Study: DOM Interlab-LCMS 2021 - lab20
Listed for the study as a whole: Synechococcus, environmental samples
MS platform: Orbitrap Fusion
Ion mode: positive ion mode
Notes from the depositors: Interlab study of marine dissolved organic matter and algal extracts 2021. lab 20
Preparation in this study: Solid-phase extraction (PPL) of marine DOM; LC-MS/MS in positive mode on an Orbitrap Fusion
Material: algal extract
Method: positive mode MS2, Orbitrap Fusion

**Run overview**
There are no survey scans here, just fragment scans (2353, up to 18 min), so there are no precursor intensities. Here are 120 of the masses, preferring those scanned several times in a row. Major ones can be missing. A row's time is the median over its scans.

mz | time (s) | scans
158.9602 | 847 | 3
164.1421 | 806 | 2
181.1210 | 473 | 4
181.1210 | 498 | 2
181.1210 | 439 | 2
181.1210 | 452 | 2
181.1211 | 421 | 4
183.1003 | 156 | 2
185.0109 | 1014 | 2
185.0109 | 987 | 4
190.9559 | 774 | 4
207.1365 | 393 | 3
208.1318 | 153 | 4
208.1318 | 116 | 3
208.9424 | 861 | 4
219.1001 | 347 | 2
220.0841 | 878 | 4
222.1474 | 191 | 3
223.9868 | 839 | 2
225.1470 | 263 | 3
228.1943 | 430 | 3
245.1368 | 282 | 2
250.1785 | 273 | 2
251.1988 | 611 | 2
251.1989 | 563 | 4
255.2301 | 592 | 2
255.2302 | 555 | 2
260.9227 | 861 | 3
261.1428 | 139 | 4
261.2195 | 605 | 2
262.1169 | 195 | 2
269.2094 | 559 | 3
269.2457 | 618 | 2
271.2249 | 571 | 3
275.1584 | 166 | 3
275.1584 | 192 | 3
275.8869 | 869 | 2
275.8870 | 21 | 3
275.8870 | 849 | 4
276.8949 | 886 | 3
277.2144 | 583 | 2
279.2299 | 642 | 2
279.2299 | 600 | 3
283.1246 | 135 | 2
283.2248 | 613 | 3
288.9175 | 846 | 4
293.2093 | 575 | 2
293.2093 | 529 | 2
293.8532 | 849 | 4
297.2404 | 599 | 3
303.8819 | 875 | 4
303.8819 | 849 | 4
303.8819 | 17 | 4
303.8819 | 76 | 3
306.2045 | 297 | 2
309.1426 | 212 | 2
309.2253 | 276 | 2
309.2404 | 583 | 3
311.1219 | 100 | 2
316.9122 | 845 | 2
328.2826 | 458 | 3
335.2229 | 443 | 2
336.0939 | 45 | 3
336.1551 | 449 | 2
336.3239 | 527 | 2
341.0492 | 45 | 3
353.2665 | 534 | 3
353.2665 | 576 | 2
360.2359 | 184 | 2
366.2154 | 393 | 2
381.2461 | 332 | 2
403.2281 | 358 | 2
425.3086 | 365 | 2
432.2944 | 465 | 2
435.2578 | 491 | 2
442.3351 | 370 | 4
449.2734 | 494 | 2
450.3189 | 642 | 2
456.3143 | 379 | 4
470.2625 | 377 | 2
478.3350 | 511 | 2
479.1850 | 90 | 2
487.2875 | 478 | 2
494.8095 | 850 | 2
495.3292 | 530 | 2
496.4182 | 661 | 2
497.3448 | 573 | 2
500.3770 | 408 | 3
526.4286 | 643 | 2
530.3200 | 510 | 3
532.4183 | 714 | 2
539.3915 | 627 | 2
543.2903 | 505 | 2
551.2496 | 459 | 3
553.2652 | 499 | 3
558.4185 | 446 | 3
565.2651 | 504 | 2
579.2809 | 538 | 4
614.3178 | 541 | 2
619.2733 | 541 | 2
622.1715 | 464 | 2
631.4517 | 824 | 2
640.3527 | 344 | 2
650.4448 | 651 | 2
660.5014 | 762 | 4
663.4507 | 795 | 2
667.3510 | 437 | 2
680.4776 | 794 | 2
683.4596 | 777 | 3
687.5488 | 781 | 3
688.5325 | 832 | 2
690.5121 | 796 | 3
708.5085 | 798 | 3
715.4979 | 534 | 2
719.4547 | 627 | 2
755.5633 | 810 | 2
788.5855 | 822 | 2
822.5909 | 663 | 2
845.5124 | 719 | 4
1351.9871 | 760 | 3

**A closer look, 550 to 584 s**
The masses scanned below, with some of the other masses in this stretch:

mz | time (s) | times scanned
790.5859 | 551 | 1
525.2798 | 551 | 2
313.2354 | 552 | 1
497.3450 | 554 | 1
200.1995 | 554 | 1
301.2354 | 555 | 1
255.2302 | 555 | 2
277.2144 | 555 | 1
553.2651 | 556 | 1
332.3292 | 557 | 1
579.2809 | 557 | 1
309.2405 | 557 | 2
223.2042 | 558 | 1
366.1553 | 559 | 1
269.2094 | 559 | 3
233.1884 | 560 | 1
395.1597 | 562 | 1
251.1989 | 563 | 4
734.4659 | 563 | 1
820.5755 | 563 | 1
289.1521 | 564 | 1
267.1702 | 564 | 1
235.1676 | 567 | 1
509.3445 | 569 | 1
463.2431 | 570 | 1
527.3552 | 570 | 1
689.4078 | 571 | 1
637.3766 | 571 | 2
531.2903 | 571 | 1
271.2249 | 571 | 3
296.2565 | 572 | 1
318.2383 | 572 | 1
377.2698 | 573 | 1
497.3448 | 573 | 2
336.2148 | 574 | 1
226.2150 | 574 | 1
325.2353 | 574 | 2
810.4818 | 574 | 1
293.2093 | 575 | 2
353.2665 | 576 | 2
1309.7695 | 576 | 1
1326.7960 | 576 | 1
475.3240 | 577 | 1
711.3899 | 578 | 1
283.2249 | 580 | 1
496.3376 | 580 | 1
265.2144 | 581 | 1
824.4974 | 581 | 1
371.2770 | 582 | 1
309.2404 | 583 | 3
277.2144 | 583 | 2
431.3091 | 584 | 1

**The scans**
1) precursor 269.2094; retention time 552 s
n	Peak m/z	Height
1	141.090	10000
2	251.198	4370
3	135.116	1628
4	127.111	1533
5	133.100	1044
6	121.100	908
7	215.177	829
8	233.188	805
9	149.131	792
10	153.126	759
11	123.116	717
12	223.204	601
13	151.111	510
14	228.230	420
Ion formula C16H29O3+; adduct and structure open. Estimated probability 0.99.
Peak assignments: 251.198: C16H27O2+ (H2O lost); 233.188: C16H25O+ (2 H2O lost); 223.204: C15H27O+ (CH2O2 lost); 215.177: C16H23+ (3 H2O lost); 153.126: C10H17O+ (C6H12O2 lost); 151.111: C10H15O+ (C6H14O2 lost); 149.131: C11H17+ (C5H12O3 lost); 141.090: C8H13O2+ (C8H16O lost); 135.116: C10H15+ (C6H14O3 lost); 133.100: C10H13+; 127.111: C8H15O+ (C8H14O2 lost); 123.116: C9H15+ (C7H14O3 lost); 121.100: C9H13+ (C7H16O3 lost)

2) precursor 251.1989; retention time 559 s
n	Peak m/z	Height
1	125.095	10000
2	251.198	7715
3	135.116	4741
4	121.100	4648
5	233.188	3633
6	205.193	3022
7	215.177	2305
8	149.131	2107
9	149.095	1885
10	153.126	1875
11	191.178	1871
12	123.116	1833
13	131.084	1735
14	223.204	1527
Ion formula C16H27O2+; adduct and structure open. Estimated probability 1.00.
Peak assignments: 251.198: precursor; 233.188: C16H25O+ (H2O lost); 223.204: C15H27O+ (CO lost); 215.177: C16H23+ (2 H2O lost); 205.193: C15H25+ (CH2O2 lost); 191.178: C14H23+ (C2H4O2 lost); 153.126: C10H17O+ (C6H10O lost); 149.131: C11H17+ (C5H10O2 lost); 149.095: C10H13O+ (C6H14O lost); 135.116: C10H15+ (C6H12O2 lost); 131.084: C10H11+; 125.095: C8H13O+ (C8H14O lost); 123.116: C9H15+ (C7H12O2 lost); 121.100: C9H13+ (C7H14O2 lost)

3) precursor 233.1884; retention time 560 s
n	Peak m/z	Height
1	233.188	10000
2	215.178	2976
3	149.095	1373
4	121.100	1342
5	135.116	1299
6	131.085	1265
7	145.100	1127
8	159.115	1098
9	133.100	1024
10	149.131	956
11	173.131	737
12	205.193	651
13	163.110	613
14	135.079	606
Ion formula C16H25O+; adduct and structure open. Estimated probability 1.00.
Peak assignments: 233.188: precursor; 215.178: C16H23+ (H2O lost); 205.193: C15H25+ (CO lost); 173.131: C13H17+ (C3H8O lost); 163.110: C11H15O+ (C5H10 lost); 159.115: C12H15+ (C4H10O lost); 149.131: C11H17+ (C5H8O lost); 149.095: C10H13O+ (C6H12 lost); 145.100: C11H13+ (C5H12O lost); 135.116: C10H15+ (C6H10O lost); 135.079: C9H11O+ (C7H14 lost); 133.100: C10H13+ (C6H12O lost); 131.085: C10H11+ (C6H14O lost); 121.100: C9H13+ (C7H12O lost)

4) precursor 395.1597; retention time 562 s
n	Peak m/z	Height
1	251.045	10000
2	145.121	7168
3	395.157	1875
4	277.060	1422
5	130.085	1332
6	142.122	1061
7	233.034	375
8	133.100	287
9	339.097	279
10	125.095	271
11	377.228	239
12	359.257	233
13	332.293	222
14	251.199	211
Likely formula C20H27O6P ([M+H]+, ion C20H28O6P+). Estimated probability 0.84. Class: Organic phosphoric acids and derivatives.
Peak assignments: 395.157: precursor; 277.060: C14H14O4P+ (C6H14O2 lost); 251.045: C12H12O4P+ (C8H16O2 lost); 145.121: C8H17O2+
Ranked candidates for C20H27O6P [M+H]+: CCCCOCCOCCOP(=O)(Oc1ccccc1)Oc1ccccc1 (in silico): 0.19; none of these: 0.81

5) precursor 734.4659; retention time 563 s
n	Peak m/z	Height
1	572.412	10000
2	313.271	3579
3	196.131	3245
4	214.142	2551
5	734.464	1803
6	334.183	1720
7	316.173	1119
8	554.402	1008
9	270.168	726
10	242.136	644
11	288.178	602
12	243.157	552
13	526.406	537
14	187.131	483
Likely formula C37H67NO13 ([M+H]+, ion C37H68NO13+). Estimated probability 0.91.
Peak assignments: 734.464: precursor; 572.412: C31H58NO8+ (C6H10O5 lost); 554.402: C31H56NO7+ (C6H12O6 lost); 526.406: C30H56NO6+; 334.183: C15H28NO7+; 316.173: C15H26NO6+; 313.271: C19H37O3+; 288.178: C14H26NO5+; 270.168: C14H24NO4+; 243.157: C13H23O4+; 242.136: C12H20NO4+; 214.142: C11H20NO3+; 196.131: C11H18NO2+; 187.131: C10H19O3+

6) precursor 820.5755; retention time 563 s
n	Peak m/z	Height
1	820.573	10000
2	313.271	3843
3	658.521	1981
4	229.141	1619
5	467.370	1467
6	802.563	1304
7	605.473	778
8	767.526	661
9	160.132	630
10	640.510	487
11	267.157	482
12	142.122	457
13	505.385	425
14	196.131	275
A weak lead: Hex2Cer 31:1;O2, C43H81NO13, [M+H]+. Estimated probability 0.53.
Peak assignments: 820.573: precursor; 658.521: C37H72NO8+ (C6H10O5 lost); 640.510: C37H70NO7+ (C6H12O6 lost); 467.370: C28H51O5+; 313.271: C19H37O3+; 267.157: C15H23O4+; 229.141: C12H21O4+; 196.131: C11H18NO2+; 160.132: C8H18NO2+; 142.122: C8H16NO+

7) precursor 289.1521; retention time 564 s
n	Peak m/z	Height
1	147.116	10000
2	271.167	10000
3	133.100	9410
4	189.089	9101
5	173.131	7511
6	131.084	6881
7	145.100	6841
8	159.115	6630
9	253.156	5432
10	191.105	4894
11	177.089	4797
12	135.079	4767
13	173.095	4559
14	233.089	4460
Ion formula probably C12H27NaO4P+. This spectrum alone may not be enough to confirm it.

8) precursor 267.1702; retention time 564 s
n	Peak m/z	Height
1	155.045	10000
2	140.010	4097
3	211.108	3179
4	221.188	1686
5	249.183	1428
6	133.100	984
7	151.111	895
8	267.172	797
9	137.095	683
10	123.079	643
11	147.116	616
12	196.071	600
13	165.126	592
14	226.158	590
Ion formula probably C12H28O4P+. This spectrum alone may not be enough to confirm it. Estimated probability 0.73.
Peak assignments: 267.172: precursor; 211.108: C8H20O4P+ (C4H8 lost); 165.126: C11H17O+; 155.045: C4H12O4P+ (C8H16 lost); 151.111: C10H15O+; 147.116: C11H15+; 137.095: C9H13O+; 133.100: C10H13+; 123.079: C8H11O+

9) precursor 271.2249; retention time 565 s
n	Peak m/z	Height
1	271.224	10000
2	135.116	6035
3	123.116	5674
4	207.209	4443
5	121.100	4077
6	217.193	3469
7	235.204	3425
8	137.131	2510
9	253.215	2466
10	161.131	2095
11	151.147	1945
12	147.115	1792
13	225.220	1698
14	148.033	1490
Likely formula C16H30O3 ([M+H]+, ion C16H31O3+). Estimated probability 0.88.
Peak assignments: 271.224: precursor; 253.215: C16H29O2+ (H2O lost); 235.204: C16H27O+ (2 H2O lost); 225.220: C15H29O+ (CH2O2 lost); 217.193: C16H25+ (3 H2O lost); 207.209: C15H27+ (CH2O2 + H2O lost); 151.147: C11H19+ (C5H12O3 lost); 147.115: C11H15+; 137.131: C10H17+ (C6H14O3 lost); 135.116: C10H15+; 123.116: C9H15+ (C7H16O3 lost); 121.100: C9H13+

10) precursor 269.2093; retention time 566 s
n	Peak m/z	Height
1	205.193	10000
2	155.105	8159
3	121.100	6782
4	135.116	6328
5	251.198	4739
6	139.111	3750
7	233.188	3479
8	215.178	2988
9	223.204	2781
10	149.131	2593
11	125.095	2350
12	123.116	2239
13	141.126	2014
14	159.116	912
Ion formula C16H29O3+; adduct and structure open. Estimated probability 0.98.
Peak assignments: 251.198: C16H27O2+ (H2O lost); 233.188: C16H25O+ (2 H2O lost); 223.204: C15H27O+ (CH2O2 lost); 215.178: C16H23+ (3 H2O lost); 205.193: C15H25+ (CH2O2 + H2O lost); 155.105: C9H15O2+ (C7H14O lost); 149.131: C11H17+ (C5H12O3 lost); 141.126: C9H17O+ (C7H12O2 lost); 139.111: C9H15O+ (C7H14O2 lost); 135.116: C10H15+ (C6H14O3 lost); 125.095: C8H13O+ (C8H16O2 lost); 123.116: C9H15+ (C7H14O3 lost); 121.100: C9H13+ (C7H16O3 lost)

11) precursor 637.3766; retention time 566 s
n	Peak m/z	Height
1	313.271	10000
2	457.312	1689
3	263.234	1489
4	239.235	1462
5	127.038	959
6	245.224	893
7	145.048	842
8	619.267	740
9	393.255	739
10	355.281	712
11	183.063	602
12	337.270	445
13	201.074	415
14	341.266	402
By mass alone: 145.048 C6H9O4+, 127.038 C6H7O3+. Ranked ion formulas (unconfirmed): C32H53N4O9+, score 0.49.

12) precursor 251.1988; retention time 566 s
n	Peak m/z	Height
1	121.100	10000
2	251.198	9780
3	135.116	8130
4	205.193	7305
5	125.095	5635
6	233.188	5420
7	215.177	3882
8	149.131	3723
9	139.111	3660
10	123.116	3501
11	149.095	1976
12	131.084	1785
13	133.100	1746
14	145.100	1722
Ion formula C16H27O2+; adduct and structure open. Estimated probability 1.00.
Peak assignments: 251.198: precursor; 233.188: C16H25O+ (H2O lost); 215.177: C16H23+ (2 H2O lost); 205.193: C15H25+ (CH2O2 lost); 149.131: C11H17+ (C5H10O2 lost); 149.095: C10H13O+ (C6H14O lost); 139.111: C9H15O+ (C7H12O lost); 135.116: C10H15+ (C6H12O2 lost); 133.100: C10H13+ (C6H14O2 lost); 131.084: C10H11+; 125.095: C8H13O+ (C8H14O lost); 123.116: C9H15+ (C7H12O2 lost); 121.100: C9H13+ (C7H14O2 lost)

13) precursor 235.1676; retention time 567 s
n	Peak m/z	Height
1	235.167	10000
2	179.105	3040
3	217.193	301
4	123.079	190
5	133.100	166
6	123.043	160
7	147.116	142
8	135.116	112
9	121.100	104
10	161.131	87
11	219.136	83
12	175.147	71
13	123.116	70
Likely 3,5-Ditert-butyl-4-hydroxybenzaldehyde, CC(C)(C)c1cc(C=O)cc(C(C)(C)C)c1O or a close isomer (C15H22O2, [M+H]+). Estimated probability 0.73.
Peak assignments: 235.167: precursor; 179.105: C11H15O2+ (C4H8 lost); 147.116: C11H15+ (C4H8O2 lost); 133.100: C10H13+ (C5H10O2 lost); 123.079: C8H11O+ (C7H12O lost); 123.043: C7H7O2+ (C8H16 lost)
Ranked candidates for C15H22O2 [M+H]+: 3,5-Ditert-butyl-4-hydroxybenzaldehyde, CC(C)(C)c1cc(C=O)cc(C(C)(C)C)c1O: 0.44; 3,5-Di-tert-butylsalicylaldehyde, CC(C)(C)c1cc(C=O)c(O)c(C(C)(C)C)c1: 0.05; none of these: 0.51

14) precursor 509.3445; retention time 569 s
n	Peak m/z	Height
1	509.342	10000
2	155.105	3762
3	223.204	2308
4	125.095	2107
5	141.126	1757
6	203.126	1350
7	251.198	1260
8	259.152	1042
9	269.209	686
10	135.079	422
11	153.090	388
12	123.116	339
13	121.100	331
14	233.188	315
Ranked ion formulas (unconfirmed): C29H49O7+, score 0.63. The first would be C29H48O7 as [M+H]+. If C29H49O7+: fragments: 269.209 C16H29O3+, 259.152 C13H23O5+, 251.198 C16H27O2+, 233.188 C16H25O+, 223.204 C15H27O+, 203.126 C10H19O4+, 155.105 C9H15O2+, 153.090 C9H13O2+, 141.126 C9H17O+, 135.079 C9H11O+, 125.095 C8H13O+, 123.116 C9H15+, 121.100 C9H13+.

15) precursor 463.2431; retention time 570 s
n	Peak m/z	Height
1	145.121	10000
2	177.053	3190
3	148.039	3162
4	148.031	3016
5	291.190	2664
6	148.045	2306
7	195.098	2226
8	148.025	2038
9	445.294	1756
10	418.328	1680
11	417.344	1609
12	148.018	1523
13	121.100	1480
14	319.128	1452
By mass alone: 145.121 C8H17O2+, 121.100 C9H13+.

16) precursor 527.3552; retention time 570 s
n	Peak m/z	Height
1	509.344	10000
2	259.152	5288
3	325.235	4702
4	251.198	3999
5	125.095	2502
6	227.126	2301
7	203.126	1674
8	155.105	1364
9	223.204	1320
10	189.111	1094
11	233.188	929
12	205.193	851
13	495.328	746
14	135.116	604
Neutral losses: H2O to 509.344. Ranked ion formulas (unconfirmed): C29H51O8+, score 0.70. The first would be C29H50O8 as [M+H]+. If C29H51O8+: fragment formulas: 509.344 C29H49O7+, 495.328 C28H47O7+, 325.235 C19H33O4+, 259.152 C13H23O5+, 251.198 C16H27O2+, 233.188 C16H25O+, 227.126 C12H19O4+, 223.204 C15H27O+, 205.193 C15H25+, 203.126 C10H19O4+, 189.111 C9H17O4+, 155.105 C9H15O2+, 135.116 C10H15+, 125.095 C8H13O+.

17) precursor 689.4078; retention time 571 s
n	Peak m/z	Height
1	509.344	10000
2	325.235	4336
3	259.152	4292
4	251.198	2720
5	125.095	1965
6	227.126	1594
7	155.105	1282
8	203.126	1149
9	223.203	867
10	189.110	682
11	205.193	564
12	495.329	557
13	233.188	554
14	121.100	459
Neutral losses: C6H12O6 to 509.344. By mass alone: 155.105 C9H15O2+, 125.095 C8H13O+. Ranked ion formulas (unconfirmed): C36H57N4O9+, score 0.20; C35H61O13+, score 0.09.

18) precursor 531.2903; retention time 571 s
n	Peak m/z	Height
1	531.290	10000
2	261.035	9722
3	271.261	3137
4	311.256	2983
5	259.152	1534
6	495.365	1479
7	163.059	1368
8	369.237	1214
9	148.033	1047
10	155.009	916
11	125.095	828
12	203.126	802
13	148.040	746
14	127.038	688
Neutral losses: C6H10O5 to 369.237. By mass alone: 163.059 C6H11O5+, 127.038 C6H7O3+, 125.095 C8H13O+.

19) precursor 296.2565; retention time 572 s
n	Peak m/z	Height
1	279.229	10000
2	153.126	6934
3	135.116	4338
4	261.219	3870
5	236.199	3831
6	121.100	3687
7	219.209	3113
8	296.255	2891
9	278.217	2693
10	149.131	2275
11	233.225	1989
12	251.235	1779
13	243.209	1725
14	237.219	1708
Ion formula C18H34NO2+; adduct and structure open. Estimated probability 0.99.
Peak assignments: 296.255: precursor; 279.229: C18H31O2+ (NH3 lost); 261.219: C18H29O+ (H2O + NH3 lost); 251.235: C17H31O+ (CH3NO lost); 243.209: C18H27+ (2 H2O + NH3 lost); 237.219: C16H29O+ (C2H5NO lost); 236.199: C15H26NO+ (C3H8O lost); 233.225: C17H29+ (CH5NO2 lost); 219.209: C16H27+ (C2H7NO2 lost); 153.126: C10H17O+ (C8H17NO lost); 149.131: C11H17+ (C7H17NO2 lost); 135.116: C10H15+ (C8H19NO2 lost); 121.100: C9H13+ (C9H21NO2 lost)

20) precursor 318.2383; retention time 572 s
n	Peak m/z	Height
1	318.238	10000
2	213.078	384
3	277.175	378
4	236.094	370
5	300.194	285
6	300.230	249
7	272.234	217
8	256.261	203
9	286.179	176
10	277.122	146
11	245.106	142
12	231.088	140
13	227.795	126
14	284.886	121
Ion formula C18H33NNaO2+; adduct and structure open. This ion alone may not settle the call.

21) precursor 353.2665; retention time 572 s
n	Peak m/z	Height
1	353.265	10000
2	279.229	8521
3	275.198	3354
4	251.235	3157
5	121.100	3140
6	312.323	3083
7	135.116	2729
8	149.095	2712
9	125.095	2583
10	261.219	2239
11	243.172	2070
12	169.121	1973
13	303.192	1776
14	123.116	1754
Likely formula C21H36O4 ([M+H]+, ion C21H37O4+). Estimated probability 0.83.
Peak assignments: 353.265: precursor; 279.229: C18H31O2+ (C3H6O2 lost); 275.198: C18H27O2+; 261.219: C18H29O+ (C3H8O3 lost); 251.235: C17H31O+ (C4H6O3 lost); 169.121: C10H17O2+ (C11H20O2 lost); 149.095: C10H13O+; 135.116: C10H15+; 125.095: C8H13O+; 123.116: C9H15+; 121.100: C9H13+

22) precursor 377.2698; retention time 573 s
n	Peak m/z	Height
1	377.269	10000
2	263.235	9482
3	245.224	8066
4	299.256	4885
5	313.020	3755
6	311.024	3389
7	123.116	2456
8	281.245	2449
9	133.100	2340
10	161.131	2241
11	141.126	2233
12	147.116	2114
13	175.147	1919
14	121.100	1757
Ranked ion formulas (unconfirmed): C20H41O4S+, score 0.54. The first would be C20H40O4S as [M+H]+. If C20H41O4S+: fragment formulas: 299.256 C18H35O3+, 281.245 C18H33O2+, 263.235 C18H31O+, 245.224 C18H29+, 175.147 C13H19+, 161.131 C12H17+, 147.116 C11H15+, 141.126 C9H17O+, 133.100 C10H13+, 123.116 C9H15+, 121.100 C9H13+.

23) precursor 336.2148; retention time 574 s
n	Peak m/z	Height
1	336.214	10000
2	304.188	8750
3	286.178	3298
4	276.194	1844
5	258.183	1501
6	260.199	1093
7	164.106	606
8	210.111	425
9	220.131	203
Ion formula C19H30NO4+; adduct and structure open. Estimated probability 1.00.
Peak assignments: 336.214: precursor; 304.188: C18H26NO3+ (CH4O lost); 286.178: C18H24NO2+; 276.194: C17H26NO2+ (C2H4O2 lost); 260.199: C17H26NO+ (C2H4O3 lost); 258.183: C17H24NO+ (C2H6O3 lost); 210.111: C11H16NO3+ (C8H14O lost); 164.106: C10H14NO+ (C9H16O3 lost)

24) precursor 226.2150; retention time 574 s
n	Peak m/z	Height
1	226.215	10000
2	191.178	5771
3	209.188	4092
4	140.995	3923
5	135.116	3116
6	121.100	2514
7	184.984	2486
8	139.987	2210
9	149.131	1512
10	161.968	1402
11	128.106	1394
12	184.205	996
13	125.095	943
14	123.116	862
Likely formula C14H27NO ([M+H]+, ion C14H28NO+). Estimated probability 0.86.
Peak assignments: 226.215: precursor; 209.188: C14H25O+ (NH3 lost); 191.178: C14H23+ (H2O + NH3 lost); 184.205: C12H26N+ (C2H2O lost); 149.131: C11H17+; 128.106: C7H14NO+ (C7H14 lost); 125.095: C8H13O+ (C6H15N lost); 123.116: C9H15+ (C5H13NO lost); 121.100: C9H13+

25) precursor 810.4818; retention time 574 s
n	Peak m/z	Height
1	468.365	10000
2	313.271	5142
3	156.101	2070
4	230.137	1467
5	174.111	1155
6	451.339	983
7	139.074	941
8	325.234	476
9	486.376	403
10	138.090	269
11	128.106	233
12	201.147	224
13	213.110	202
By mass alone: 174.111 C8H16NO3+, 156.101 C8H14NO2+, 139.074 C8H11O2+.

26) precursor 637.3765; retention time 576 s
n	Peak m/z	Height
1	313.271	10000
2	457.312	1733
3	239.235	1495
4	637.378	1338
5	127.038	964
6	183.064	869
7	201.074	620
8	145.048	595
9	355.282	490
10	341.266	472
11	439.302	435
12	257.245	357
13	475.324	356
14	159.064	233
Neutral losses: C6H12O6 to 457.312. By mass alone: 145.048 C6H9O4+, 127.038 C6H7O3+. Ranked ion formulas (unconfirmed): C32H53N4O9+, score 0.39; C31H57O13+, score 0.26.

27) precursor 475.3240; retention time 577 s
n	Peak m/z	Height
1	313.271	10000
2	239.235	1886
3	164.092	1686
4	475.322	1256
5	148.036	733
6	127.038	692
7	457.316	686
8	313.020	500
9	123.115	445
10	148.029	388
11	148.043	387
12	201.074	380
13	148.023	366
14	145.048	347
Neutral losses: C6H10O5 to 313.271. Ranked ion formulas (unconfirmed): C25H47O8+, score 0.87. The first would be C25H46O8 as [M+H]+. If C25H47O8+: peaks explained: 313.271 C19H37O3+, 239.235 C16H31O+, 127.038 C6H7O3+, 123.115 C9H15+.

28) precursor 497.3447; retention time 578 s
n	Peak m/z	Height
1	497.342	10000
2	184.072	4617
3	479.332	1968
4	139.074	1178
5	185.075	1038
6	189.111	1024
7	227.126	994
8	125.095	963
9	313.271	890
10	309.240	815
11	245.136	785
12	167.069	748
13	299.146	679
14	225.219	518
By mass alone: 139.074 C8H11O2+, 125.095 C8H13O+.

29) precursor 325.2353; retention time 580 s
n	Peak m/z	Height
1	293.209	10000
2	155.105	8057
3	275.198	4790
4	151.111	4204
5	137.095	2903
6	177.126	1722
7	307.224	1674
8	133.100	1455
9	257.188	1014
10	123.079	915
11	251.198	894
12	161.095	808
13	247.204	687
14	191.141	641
Likely formula C19H32O4 ([M+H]+, ion C19H33O4+). Estimated probability 0.89.
Peak assignments: 307.224: C19H31O3+ (H2O lost); 293.209: C18H29O3+ (CH4O lost); 275.198: C18H27O2+; 257.188: C18H25O+; 251.198: C16H27O2+ (C3H6O2 lost); 247.204: C17H27O+ (C2H6O3 lost); 191.141: C13H19O+ (C6H14O3 lost); 177.126: C12H17O+ (C7H16O3 lost); 161.095: C11H13O+; 155.105: C9H15O2+ (C10H18O2 lost); 151.111: C10H15O+ (C9H18O3 lost); 137.095: C9H13O+ (C10H20O3 lost); 133.100: C10H13+ (C9H20O4 lost); 123.079: C8H11O+

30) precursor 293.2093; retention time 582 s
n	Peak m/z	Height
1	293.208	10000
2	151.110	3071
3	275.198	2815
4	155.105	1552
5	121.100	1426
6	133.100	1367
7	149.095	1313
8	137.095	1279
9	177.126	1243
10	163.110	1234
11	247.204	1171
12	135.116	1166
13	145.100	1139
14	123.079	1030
Ion formula C18H29O3+; adduct and structure open. Estimated probability 0.99.
Peak assignments: 293.208: precursor; 275.198: C18H27O2+ (H2O lost); 247.204: C17H27O+ (CH2O2 lost); 177.126: C12H17O+ (C6H12O2 lost); 163.110: C11H15O+ (C7H14O2 lost); 155.105: C9H15O2+ (C9H14O lost); 151.110: C10H15O+ (C8H14O2 lost); 149.095: C10H13O+ (C8H16O2 lost); 145.100: C11H13+ (C7H16O3 lost); 137.095: C9H13O+ (C9H16O2 lost); 135.116: C10H15+ (C8H14O3 lost); 133.100: C10H13+ (C8H16O3 lost); 123.079: C8H11O+ (C10H18O2 lost); 121.100: C9H13+ (C9H16O3 lost)

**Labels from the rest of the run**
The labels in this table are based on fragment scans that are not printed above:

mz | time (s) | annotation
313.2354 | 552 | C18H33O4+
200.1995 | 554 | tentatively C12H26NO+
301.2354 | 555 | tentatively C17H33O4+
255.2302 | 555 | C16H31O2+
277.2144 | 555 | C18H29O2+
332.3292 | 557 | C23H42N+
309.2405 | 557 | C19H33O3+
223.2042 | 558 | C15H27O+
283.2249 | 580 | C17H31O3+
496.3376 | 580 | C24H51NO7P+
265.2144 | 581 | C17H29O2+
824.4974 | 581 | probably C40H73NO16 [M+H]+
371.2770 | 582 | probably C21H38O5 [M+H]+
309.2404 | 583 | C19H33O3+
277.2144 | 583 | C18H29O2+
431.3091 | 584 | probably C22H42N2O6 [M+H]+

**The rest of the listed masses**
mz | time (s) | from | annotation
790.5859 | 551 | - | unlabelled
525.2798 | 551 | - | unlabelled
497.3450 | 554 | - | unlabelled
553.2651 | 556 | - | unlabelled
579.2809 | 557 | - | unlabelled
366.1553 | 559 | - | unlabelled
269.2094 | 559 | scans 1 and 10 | C16H29O3+
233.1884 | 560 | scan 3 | C16H25O+
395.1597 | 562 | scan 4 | probably C20H27O6P [M+H]+
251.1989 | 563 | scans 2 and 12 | C16H27O2+
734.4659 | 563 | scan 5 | probably C37H67NO13 [M+H]+
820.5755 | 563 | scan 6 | tentatively Hex2Cer 31:1;O2, C43H81NO13 [M+H]+
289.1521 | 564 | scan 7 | tentatively C12H27NaO4P+
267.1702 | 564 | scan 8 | tentatively C12H28O4P+
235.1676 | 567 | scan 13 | likely 3,5-Ditert-butyl-4-hydroxybenzaldehyde or an isomer, C15H22O2 [M+H]+, usually a lab contaminant
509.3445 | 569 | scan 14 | unlabelled
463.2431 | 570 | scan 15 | unlabelled
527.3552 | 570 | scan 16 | unlabelled
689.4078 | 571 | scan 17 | unlabelled
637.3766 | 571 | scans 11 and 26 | unlabelled
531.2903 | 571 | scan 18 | unlabelled
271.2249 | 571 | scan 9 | probably C16H30O3 [M+H]+
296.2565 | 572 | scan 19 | C18H34NO2+
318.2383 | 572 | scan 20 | probably C18H33NNaO2+
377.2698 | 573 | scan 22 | unlabelled
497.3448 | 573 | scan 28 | unlabelled
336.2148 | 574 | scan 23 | C19H30NO4+
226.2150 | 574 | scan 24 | probably C14H27NO [M+H]+
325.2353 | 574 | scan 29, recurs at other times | probably C19H32O4 [M+H]+ (perhaps background, or a peak's tail)
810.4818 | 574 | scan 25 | unlabelled
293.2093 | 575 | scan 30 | C18H29O3+
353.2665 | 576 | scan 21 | probably C21H36O4 [M+H]+
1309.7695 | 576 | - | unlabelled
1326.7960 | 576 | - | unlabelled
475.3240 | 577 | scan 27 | unlabelled
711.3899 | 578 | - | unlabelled